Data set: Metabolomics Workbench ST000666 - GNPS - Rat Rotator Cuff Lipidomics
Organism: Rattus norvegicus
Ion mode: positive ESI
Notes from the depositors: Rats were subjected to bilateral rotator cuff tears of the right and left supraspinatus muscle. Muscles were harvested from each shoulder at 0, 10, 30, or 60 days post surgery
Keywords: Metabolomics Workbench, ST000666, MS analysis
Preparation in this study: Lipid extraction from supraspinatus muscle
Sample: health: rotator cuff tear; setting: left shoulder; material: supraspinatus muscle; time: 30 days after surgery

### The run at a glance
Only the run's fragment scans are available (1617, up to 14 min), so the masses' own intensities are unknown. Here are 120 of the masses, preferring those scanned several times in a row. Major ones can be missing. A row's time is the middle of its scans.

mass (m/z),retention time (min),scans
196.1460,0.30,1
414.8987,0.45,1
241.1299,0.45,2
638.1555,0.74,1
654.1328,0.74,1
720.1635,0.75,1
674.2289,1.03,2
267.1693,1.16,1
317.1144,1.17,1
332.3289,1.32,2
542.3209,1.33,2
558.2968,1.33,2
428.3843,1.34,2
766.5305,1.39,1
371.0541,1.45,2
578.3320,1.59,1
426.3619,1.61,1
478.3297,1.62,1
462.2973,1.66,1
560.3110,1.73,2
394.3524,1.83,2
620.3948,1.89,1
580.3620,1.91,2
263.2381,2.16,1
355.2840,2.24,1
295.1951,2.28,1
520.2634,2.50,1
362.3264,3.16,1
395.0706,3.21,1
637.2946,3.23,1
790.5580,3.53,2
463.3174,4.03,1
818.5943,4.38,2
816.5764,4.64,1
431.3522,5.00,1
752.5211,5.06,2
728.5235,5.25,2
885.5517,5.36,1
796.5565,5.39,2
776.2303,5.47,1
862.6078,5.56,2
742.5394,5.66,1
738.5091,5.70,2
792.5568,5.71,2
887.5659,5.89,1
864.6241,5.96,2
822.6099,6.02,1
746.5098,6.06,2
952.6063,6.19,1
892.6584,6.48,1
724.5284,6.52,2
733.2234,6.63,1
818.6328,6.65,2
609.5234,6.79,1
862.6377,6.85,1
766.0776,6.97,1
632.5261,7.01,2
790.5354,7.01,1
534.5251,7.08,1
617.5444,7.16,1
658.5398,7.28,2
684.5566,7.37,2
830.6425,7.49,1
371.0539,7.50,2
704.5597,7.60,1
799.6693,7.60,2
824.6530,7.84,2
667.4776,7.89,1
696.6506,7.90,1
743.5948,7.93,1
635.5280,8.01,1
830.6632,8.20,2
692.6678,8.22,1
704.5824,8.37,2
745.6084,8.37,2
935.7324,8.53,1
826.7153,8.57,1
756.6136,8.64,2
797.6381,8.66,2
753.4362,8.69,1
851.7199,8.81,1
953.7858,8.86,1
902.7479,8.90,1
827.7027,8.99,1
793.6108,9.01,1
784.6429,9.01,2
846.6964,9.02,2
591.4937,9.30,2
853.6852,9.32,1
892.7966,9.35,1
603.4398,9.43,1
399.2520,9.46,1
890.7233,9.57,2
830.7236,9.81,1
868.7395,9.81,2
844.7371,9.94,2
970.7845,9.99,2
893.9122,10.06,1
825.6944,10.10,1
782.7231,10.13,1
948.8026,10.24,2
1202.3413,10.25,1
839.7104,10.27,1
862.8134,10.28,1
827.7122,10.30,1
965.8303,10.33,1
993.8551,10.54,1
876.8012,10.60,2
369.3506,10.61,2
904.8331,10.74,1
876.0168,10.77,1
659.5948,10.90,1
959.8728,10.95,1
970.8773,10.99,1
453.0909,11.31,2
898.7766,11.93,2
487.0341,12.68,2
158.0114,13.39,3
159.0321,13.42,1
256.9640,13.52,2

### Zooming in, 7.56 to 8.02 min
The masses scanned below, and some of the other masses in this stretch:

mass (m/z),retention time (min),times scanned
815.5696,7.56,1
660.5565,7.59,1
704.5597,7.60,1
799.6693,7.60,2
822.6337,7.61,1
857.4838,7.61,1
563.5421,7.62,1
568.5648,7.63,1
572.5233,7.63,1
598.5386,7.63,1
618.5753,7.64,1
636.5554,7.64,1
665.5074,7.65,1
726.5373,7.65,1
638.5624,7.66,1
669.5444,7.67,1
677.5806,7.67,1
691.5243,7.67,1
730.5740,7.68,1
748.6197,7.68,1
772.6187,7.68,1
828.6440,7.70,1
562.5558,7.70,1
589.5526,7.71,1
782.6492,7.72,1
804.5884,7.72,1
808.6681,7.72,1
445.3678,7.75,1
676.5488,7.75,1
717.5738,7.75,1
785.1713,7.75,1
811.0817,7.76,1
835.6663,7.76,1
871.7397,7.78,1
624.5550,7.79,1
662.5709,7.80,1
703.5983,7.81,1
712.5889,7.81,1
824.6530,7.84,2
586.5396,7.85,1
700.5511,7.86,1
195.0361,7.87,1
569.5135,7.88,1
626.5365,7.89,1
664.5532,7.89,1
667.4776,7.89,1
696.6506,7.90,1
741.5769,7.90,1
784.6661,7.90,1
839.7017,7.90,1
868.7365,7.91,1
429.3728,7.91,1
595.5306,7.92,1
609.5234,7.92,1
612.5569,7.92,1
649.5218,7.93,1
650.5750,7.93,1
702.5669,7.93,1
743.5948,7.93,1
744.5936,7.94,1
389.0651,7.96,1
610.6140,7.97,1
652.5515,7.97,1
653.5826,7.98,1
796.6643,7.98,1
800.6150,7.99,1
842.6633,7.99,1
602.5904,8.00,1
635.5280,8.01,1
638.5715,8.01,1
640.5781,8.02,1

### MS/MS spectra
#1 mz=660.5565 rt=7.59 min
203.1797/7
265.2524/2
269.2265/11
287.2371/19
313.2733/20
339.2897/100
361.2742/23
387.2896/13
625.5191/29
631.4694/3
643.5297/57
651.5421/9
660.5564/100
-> Fragments are those of a diacylglycerol. Mass fits DG 38:5, C41H70O5, as [M+NH4]+.
Peak formulas, by exact mass: 203.1797 C15H23+; 269.2265 C20H29+; 287.2371 C20H31O+; 313.2733 C19H37O3+; 339.2897 C21H39O3+; 361.2742 C23H37O3+; 387.2896 C25H39O3+; 625.5191 C41H69O4+ (loss of H2O + NH3); 643.5297 C41H71O5+ (loss of NH3); 660.5564 C41H74NO5+ precursor

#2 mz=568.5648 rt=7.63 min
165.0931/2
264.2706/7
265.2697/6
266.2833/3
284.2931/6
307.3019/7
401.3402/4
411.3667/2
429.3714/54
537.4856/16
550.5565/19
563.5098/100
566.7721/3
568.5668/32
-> Best ion formula, uncertain: C36H74NO3+. Much of the strong signal is not assigned to this ion.

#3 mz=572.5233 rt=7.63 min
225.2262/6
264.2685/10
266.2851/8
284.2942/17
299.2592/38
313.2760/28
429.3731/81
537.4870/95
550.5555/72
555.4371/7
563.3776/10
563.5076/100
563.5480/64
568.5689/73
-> Best ion formula, uncertain: C34H70NO5+. Much of the strong signal is not assigned to this ion.

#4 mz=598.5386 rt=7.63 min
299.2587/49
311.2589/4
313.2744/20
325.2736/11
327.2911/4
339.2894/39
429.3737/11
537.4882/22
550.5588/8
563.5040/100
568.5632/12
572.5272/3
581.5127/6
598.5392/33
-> Lipid: DG 33:1 (C36H68O5, [M+NH4]+).
Peak formulas, by exact mass: 299.2587 C18H35O3+; 311.2589 C19H35O3+; 313.2744 C19H37O3+; 325.2736 C20H37O3+; 339.2894 C21H39O3+; 537.4882 C34H65O4+ (loss of C2H7NO); 563.5040 C36H67O4+ (loss of H2O + NH3); 581.5127 C36H69O5+ (loss of NH3); 598.5392 C36H72NO5+ precursor

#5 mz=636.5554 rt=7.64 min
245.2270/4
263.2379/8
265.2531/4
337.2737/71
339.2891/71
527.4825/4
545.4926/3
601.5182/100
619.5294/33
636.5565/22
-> diacylglycerol; DG 18:1_18:2; C39H70O5; [M+NH4]+.
Peak formulas, by exact mass: 263.2379 C18H31O+; 265.2531 C18H33O+; 337.2737 C21H37O3+; 339.2891 C21H39O3+; 601.5182 C39H69O4+ (loss of H2O + NH3); 619.5294 C39H71O5+ (loss of NH3); 636.5565 C39H74NO5+ precursor

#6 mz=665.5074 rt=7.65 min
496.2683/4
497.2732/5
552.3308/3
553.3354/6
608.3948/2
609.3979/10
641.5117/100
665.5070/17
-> Comes out with scan 1, and together they fit one molecule, C41H70O5, as [M+NH4]+ there and [M+Na]+ here. The ion is then C41H70NaO5+.

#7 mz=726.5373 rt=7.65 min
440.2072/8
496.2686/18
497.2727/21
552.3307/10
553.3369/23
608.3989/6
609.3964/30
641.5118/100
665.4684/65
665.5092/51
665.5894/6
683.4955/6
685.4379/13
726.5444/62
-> Best ion formula, uncertain: C39H78NNaO7P+. This ion alone may not settle the call.

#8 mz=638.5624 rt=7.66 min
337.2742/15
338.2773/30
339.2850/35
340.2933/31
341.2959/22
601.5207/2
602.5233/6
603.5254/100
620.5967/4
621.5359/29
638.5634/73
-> Composition C39H74NO5+; not identified further. Class: Glycerolipids. The selected precursor is its M+2 isotope peak.

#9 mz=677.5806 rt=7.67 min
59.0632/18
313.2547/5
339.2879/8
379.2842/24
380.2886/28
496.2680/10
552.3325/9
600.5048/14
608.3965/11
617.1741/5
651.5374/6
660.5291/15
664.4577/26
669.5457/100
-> Best ion formula, uncertain: C41H77N2O5+. This ion alone may not settle the call.

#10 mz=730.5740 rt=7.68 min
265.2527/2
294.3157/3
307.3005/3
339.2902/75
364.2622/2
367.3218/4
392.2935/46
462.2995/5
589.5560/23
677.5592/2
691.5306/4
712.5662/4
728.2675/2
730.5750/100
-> Composition C41H81NO7P+; not identified further. Class: Glycerophospholipids.
Peak formulas, by exact mass: 294.3157 C20H40N+; 307.3005 C21H39O+; 339.2902 C21H39O3+; 367.3218 C23H43O3+; 462.2995 C23H45NO6P+; 589.5560 C39H73O3+; 712.5662 C41H79NO6P+ (loss of H2O); 730.5750 C41H81NO7P+ precursor

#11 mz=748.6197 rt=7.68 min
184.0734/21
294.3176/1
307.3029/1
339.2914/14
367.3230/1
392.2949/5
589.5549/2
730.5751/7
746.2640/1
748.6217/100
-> Level 3: PC O-34:0 | C42H86NO7P | [M+H]+.
Peak formulas, by exact mass: 184.0734 C5H15NO4P+; 339.2914 C21H39O3+; 589.5549 C39H73O3+; 748.6217 C42H87NO7P+ precursor

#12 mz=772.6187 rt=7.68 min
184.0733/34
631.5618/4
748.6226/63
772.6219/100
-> Lipid: PC O-36:2 (C44H86NO7P, [M+H]+).
Peak formulas, by exact mass: 184.0733 C5H15NO4P+; 772.6219 C44H87NO7P+ precursor

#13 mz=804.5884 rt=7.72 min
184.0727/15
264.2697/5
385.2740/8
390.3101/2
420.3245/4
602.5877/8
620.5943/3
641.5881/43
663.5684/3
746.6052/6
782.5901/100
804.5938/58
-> Best ion formula, uncertain: C45H84NNaO7P+.

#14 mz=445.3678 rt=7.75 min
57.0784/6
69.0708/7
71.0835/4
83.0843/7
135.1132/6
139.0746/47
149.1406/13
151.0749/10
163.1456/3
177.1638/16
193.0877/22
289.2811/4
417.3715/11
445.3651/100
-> Losses from the precursor: CO to 417.3715. Small ions: 149.1406 C5H17N4O+, 69.0708 C5H9+. No confident formula. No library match.

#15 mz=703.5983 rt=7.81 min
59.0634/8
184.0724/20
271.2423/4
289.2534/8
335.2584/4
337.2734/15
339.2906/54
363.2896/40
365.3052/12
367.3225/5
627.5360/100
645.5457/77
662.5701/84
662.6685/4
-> Ranked ion formulas (unconfirmed): C43H79N2O5+, score 0.27. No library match.

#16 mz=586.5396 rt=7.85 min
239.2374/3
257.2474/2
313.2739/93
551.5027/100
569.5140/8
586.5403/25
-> DG 16:0_16:0, C35H68O5, [M+NH4]+; diacylglycerol by its class-specific fragments. Branching and the place of the chain on the backbone are not determined.
Peak formulas, by exact mass: 313.2739 C19H37O3+; 551.5027 C35H67O4+ (loss of H2O + NH3); 569.5140 C35H69O5+ (loss of NH3); 586.5403 C35H72NO5+ precursor

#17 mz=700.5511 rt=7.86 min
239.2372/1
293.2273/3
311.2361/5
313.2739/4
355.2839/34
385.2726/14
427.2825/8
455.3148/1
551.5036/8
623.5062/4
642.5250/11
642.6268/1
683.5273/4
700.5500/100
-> Composition C43H74NO6+; not identified further. Class: Glycerolipids.
Peak formulas, by exact mass: 239.2372 C16H31O+; 293.2273 C22H29+; 311.2361 C22H31O+; 313.2739 C19H37O3+; 355.2839 C21H39O4+; 385.2726 C25H37O3+; 427.2825 C27H39O4+; 551.5036 C35H67O4+; 623.5062 C41H67O4+ (loss of C2H7NO2); 642.5250 C41H70O5+•; 683.5273 C43H71O6+ (loss of NH3); 700.5500 C43H74NO6+ precursor

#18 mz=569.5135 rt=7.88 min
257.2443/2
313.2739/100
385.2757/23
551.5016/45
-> Elutes with scan 16, and together they fit one molecule, C35H68O5, as [M+NH4]+ there and [M+H]+ here. The ion is then C35H69O5+.
Peak formulas, by exact mass: 313.2739 C19H37O3+; 551.5016 C35H67O4+ (loss of H2O)

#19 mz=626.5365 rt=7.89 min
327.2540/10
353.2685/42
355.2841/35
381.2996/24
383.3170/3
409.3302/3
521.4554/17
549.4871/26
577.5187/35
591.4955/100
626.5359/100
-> Ion C37H72NO6+, likely [M+NH4]+ of C37H68O6; structure open. Class: Glycerolipids.
Peak formulas, by exact mass: 327.2540 C19H35O4+; 353.2685 C21H37O4+; 355.2841 C21H39O4+; 381.2996 C23H41O4+; 521.4554 C33H61O4+; 549.4871 C35H65O4+ (loss of C2H7NO2); 591.4955 C37H67O5+ (loss of H2O + NH3); 626.5359 C37H72NO6+ precursor

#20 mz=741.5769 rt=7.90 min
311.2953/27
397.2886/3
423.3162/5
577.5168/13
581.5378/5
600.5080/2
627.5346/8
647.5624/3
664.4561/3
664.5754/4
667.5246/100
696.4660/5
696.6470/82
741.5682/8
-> Best ion formula, uncertain: C45H77N2O6+. This ion alone may not settle the call.

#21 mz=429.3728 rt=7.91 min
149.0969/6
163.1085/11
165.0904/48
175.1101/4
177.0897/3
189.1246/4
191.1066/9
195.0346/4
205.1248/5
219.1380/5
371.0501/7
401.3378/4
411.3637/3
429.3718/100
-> Composition C29H49O2+; not identified further.
Peak formulas, by exact mass: 149.0969 C10H13O+; 165.0904 C10H13O2+; 191.1066 C12H15O2+; 219.1380 C14H19O2+; 411.3637 C29H47O+ (loss of H2O); 429.3718 C29H49O2+ precursor

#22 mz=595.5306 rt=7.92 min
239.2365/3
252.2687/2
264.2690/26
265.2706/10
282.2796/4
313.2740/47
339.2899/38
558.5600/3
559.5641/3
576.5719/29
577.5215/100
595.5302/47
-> Best ion formula, uncertain: C37H71O5+.
Peak formulas, by exact mass: 313.2740 C19H37O3+; 339.2899 C21H39O3+; 577.5215 C37H69O4+ (loss of H2O); 595.5302 C37H71O5+ precursor

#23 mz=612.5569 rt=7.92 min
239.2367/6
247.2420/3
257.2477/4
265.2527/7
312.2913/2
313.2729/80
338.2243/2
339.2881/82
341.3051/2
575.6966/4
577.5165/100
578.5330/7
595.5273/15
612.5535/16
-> Lipid: DG 16:0_18:1 (C37H70O5, [M+NH4]+). Double-bond positions are not determined.
Peak formulas, by exact mass: 239.2367 C16H31O+; 257.2477 C16H33O2+; 265.2527 C18H33O+; 313.2729 C19H37O3+; 339.2881 C21H39O3+; 577.5165 C37H69O4+ (loss of H2O + NH3); 595.5273 C37H71O5+ (loss of NH3); 612.5535 C37H74NO5+ precursor

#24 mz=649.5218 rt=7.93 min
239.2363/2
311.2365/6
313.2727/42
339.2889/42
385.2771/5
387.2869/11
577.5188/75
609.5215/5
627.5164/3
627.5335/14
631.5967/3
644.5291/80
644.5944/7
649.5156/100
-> Likely inorganic or metal-containing ion.

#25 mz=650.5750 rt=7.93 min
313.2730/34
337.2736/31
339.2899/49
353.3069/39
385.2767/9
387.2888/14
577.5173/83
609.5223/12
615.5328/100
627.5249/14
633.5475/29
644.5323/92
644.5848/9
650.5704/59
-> [M+NH4]+ of DG 37:3, C40H72O5 (rule-based lipid annotation).
Peak formulas, by exact mass: 313.2730 C19H37O3+; 337.2736 C21H37O3+; 339.2899 C21H39O3+; 353.3069 C22H41O3+; 577.5173 C37H69O4+ (loss of C3H7NO); 615.5328 C40H71O4+ (loss of H2O + NH3); 633.5475 C40H73O5+ (loss of NH3); 650.5704 C40H76NO5+ precursor

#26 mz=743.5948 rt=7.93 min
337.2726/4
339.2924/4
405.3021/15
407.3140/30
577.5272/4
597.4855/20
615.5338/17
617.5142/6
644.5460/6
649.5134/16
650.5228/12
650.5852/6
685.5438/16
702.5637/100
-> Best ion formula, uncertain: C45H79N2O6+. This ion alone may not settle the call.
Peak formulas, by exact mass: 577.5272 C36H69N2O3+; 617.5142 C39H69O5+; 649.5134 C38H69N2O6+ (loss of C7H10); 650.5228 C38H70N2O6+•; 650.5852 C44H76NO2+ (loss of CH3NO4); 685.5438 C43H73O6+ (loss of C2H6N2); 702.5637 C43H76NO6+ (loss of C2H3N)

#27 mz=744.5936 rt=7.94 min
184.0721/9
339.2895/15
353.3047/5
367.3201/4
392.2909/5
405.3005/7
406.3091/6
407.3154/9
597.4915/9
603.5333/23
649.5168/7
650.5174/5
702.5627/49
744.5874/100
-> Best ion formula, uncertain: C42H83NO7P+. This scan alone may not settle the call.
Peak formulas, by exact mass: 339.2895 C21H39O3+; 353.3047 C22H41O3+; 367.3201 C23H43O3+; 392.2909 C20H43NO4P+; 405.3005 C25H41O4+; 407.3154 C25H43O4+; 597.4915 C39H65O4+; 603.5333 C39H71O4+; 649.5168 C36H74O7P+ (loss of C6H9N); 744.5874 C42H83NO7P+ precursor

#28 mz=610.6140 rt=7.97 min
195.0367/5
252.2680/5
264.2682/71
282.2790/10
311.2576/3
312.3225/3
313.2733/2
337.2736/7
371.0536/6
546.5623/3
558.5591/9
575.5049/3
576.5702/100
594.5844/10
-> Best ion formula, uncertain: C39H80NO3+.
Peak formulas, by exact mass: 252.2680 C17H34N+; 264.2682 C18H34N+; 282.2790 C18H36NO+; 558.5591 C38H72NO+; 576.5702 C38H74NO2+; 594.5844 C38H76NO3+ (loss of CH4)

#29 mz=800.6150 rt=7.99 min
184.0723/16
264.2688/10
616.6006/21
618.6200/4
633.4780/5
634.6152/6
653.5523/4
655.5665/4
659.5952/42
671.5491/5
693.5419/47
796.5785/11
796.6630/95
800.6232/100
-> The ion is best explained as C45H87NO8P+.
Peak formulas, by exact mass: 264.2688 C18H34N+; 616.6006 C41H78NO2+; 618.6200 C41H80NO2+; 634.6152 C41H80NO3+; 653.5523 C43H73O4+; 655.5665 C43H75O4+; 659.5952 C43H79O4+; 693.5419 C38H78O8P+; 800.6232 C45H87NO8P+ precursor

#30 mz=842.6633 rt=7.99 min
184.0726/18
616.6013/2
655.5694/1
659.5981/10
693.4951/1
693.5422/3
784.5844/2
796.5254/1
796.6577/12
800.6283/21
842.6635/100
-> Level 3: PC 40:2 | C48H92NO8P | [M+H]+.
Peak formulas, by exact mass: 184.0726 C5H15NO4P+; 616.6013 C41H78NO2+; 659.5981 C43H79O4+; 693.5422 C38H78O8P+; 784.5844 C44H83NO8P+ (loss of C4H10); 796.6577 C47H91NO6P+ (loss of CH2O2); 842.6635 C48H93NO8P+ precursor

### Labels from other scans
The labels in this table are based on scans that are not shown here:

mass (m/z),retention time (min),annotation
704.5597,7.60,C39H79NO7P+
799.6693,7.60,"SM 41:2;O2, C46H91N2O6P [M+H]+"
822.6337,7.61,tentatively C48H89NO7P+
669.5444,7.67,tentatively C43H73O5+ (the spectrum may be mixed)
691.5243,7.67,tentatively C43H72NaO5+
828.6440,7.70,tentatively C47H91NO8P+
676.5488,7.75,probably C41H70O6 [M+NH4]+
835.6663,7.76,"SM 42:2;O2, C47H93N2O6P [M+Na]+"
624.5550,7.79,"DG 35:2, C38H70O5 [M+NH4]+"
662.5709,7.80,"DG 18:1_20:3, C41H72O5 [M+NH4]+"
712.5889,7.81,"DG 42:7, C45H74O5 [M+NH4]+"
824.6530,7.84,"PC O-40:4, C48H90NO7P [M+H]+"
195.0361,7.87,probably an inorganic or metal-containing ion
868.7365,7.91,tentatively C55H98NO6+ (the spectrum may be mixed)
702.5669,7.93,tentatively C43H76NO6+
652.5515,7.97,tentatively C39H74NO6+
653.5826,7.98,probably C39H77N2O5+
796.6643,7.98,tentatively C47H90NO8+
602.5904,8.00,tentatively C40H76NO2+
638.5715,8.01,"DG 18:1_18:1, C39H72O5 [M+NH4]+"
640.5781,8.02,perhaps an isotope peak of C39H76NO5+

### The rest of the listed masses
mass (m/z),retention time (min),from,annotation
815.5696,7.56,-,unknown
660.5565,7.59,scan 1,"DG 38:5, C41H70O5 [M+NH4]+"
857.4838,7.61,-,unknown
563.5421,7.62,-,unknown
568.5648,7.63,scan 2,tentatively C36H74NO3+ (the spectrum may be mixed)
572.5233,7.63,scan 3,tentatively C34H70NO5+ (the spectrum may be mixed)
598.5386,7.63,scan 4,"DG 33:1, C36H68O5 [M+NH4]+"
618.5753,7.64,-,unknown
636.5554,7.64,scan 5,"DG 18:1_18:2, C39H70O5 [M+NH4]+"
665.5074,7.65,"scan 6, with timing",probably [M+Na]+ of the molecule that gives 660.5565 (DG 38:5)
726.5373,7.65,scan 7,tentatively C39H78NNaO7P+
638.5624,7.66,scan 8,perhaps an isotope peak of C39H74NO5+
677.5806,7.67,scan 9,tentatively C41H77N2O5+
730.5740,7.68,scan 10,C41H81NO7P+
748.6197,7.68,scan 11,"PC O-34:0, C42H86NO7P [M+H]+"
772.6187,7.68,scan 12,"PC O-36:2, C44H86NO7P [M+H]+"
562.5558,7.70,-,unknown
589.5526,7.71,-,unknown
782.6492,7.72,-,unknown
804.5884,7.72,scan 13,tentatively C45H84NNaO7P+
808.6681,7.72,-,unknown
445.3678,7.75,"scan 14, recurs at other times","unknown (perhaps background, or a peak's tail)"
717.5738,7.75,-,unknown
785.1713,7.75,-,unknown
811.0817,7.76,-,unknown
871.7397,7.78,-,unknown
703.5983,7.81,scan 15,unknown
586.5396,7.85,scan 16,"DG 16:0_16:0, C35H68O5 [M+NH4]+"
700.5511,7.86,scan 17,C43H74NO6+
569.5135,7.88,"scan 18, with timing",probably [M+H]+ of the molecule that gives 586.5396 (DG 16:0_16:0)
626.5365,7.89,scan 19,probably C37H68O6 [M+NH4]+
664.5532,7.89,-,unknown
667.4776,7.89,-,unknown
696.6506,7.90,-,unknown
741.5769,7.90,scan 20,tentatively C45H77N2O6+
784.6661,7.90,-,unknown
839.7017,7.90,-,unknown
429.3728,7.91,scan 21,C29H49O2+
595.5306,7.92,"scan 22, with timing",probably [M+H]+ of the molecule that gives 612.5569 (DG 16:0_18:1)
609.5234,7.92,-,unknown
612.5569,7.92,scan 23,"DG 16:0_18:1, C37H70O5 [M+NH4]+"
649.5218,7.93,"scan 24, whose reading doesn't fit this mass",unknown
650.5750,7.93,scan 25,"DG 37:3, C40H72O5 [M+NH4]+"
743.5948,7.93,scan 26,tentatively C45H79N2O6+
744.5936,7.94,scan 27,tentatively C42H83NO7P+
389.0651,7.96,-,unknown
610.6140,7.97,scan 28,tentatively C39H80NO3+
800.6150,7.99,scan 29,C45H87NO8P+
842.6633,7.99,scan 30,"PC 40:2, C48H92NO8P [M+H]+"
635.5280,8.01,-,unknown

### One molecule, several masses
- At 7.59 min, 2 masses probably come from one molecule, DG 38:5 (C41H70O5): 660.5565 [M+NH4]+ and 665.5074 [M+Na]+.
- At 7.85 min, 2 masses probably come from one molecule, DG 16:0_16:0 (C35H68O5): 586.5396 [M+NH4]+ and 569.5135 [M+H]+.
- At 7.92 min, 2 masses probably come from one molecule, DG 16:0_18:1 (C37H70O5): 612.5569 [M+NH4]+ and 595.5306 [M+H]+.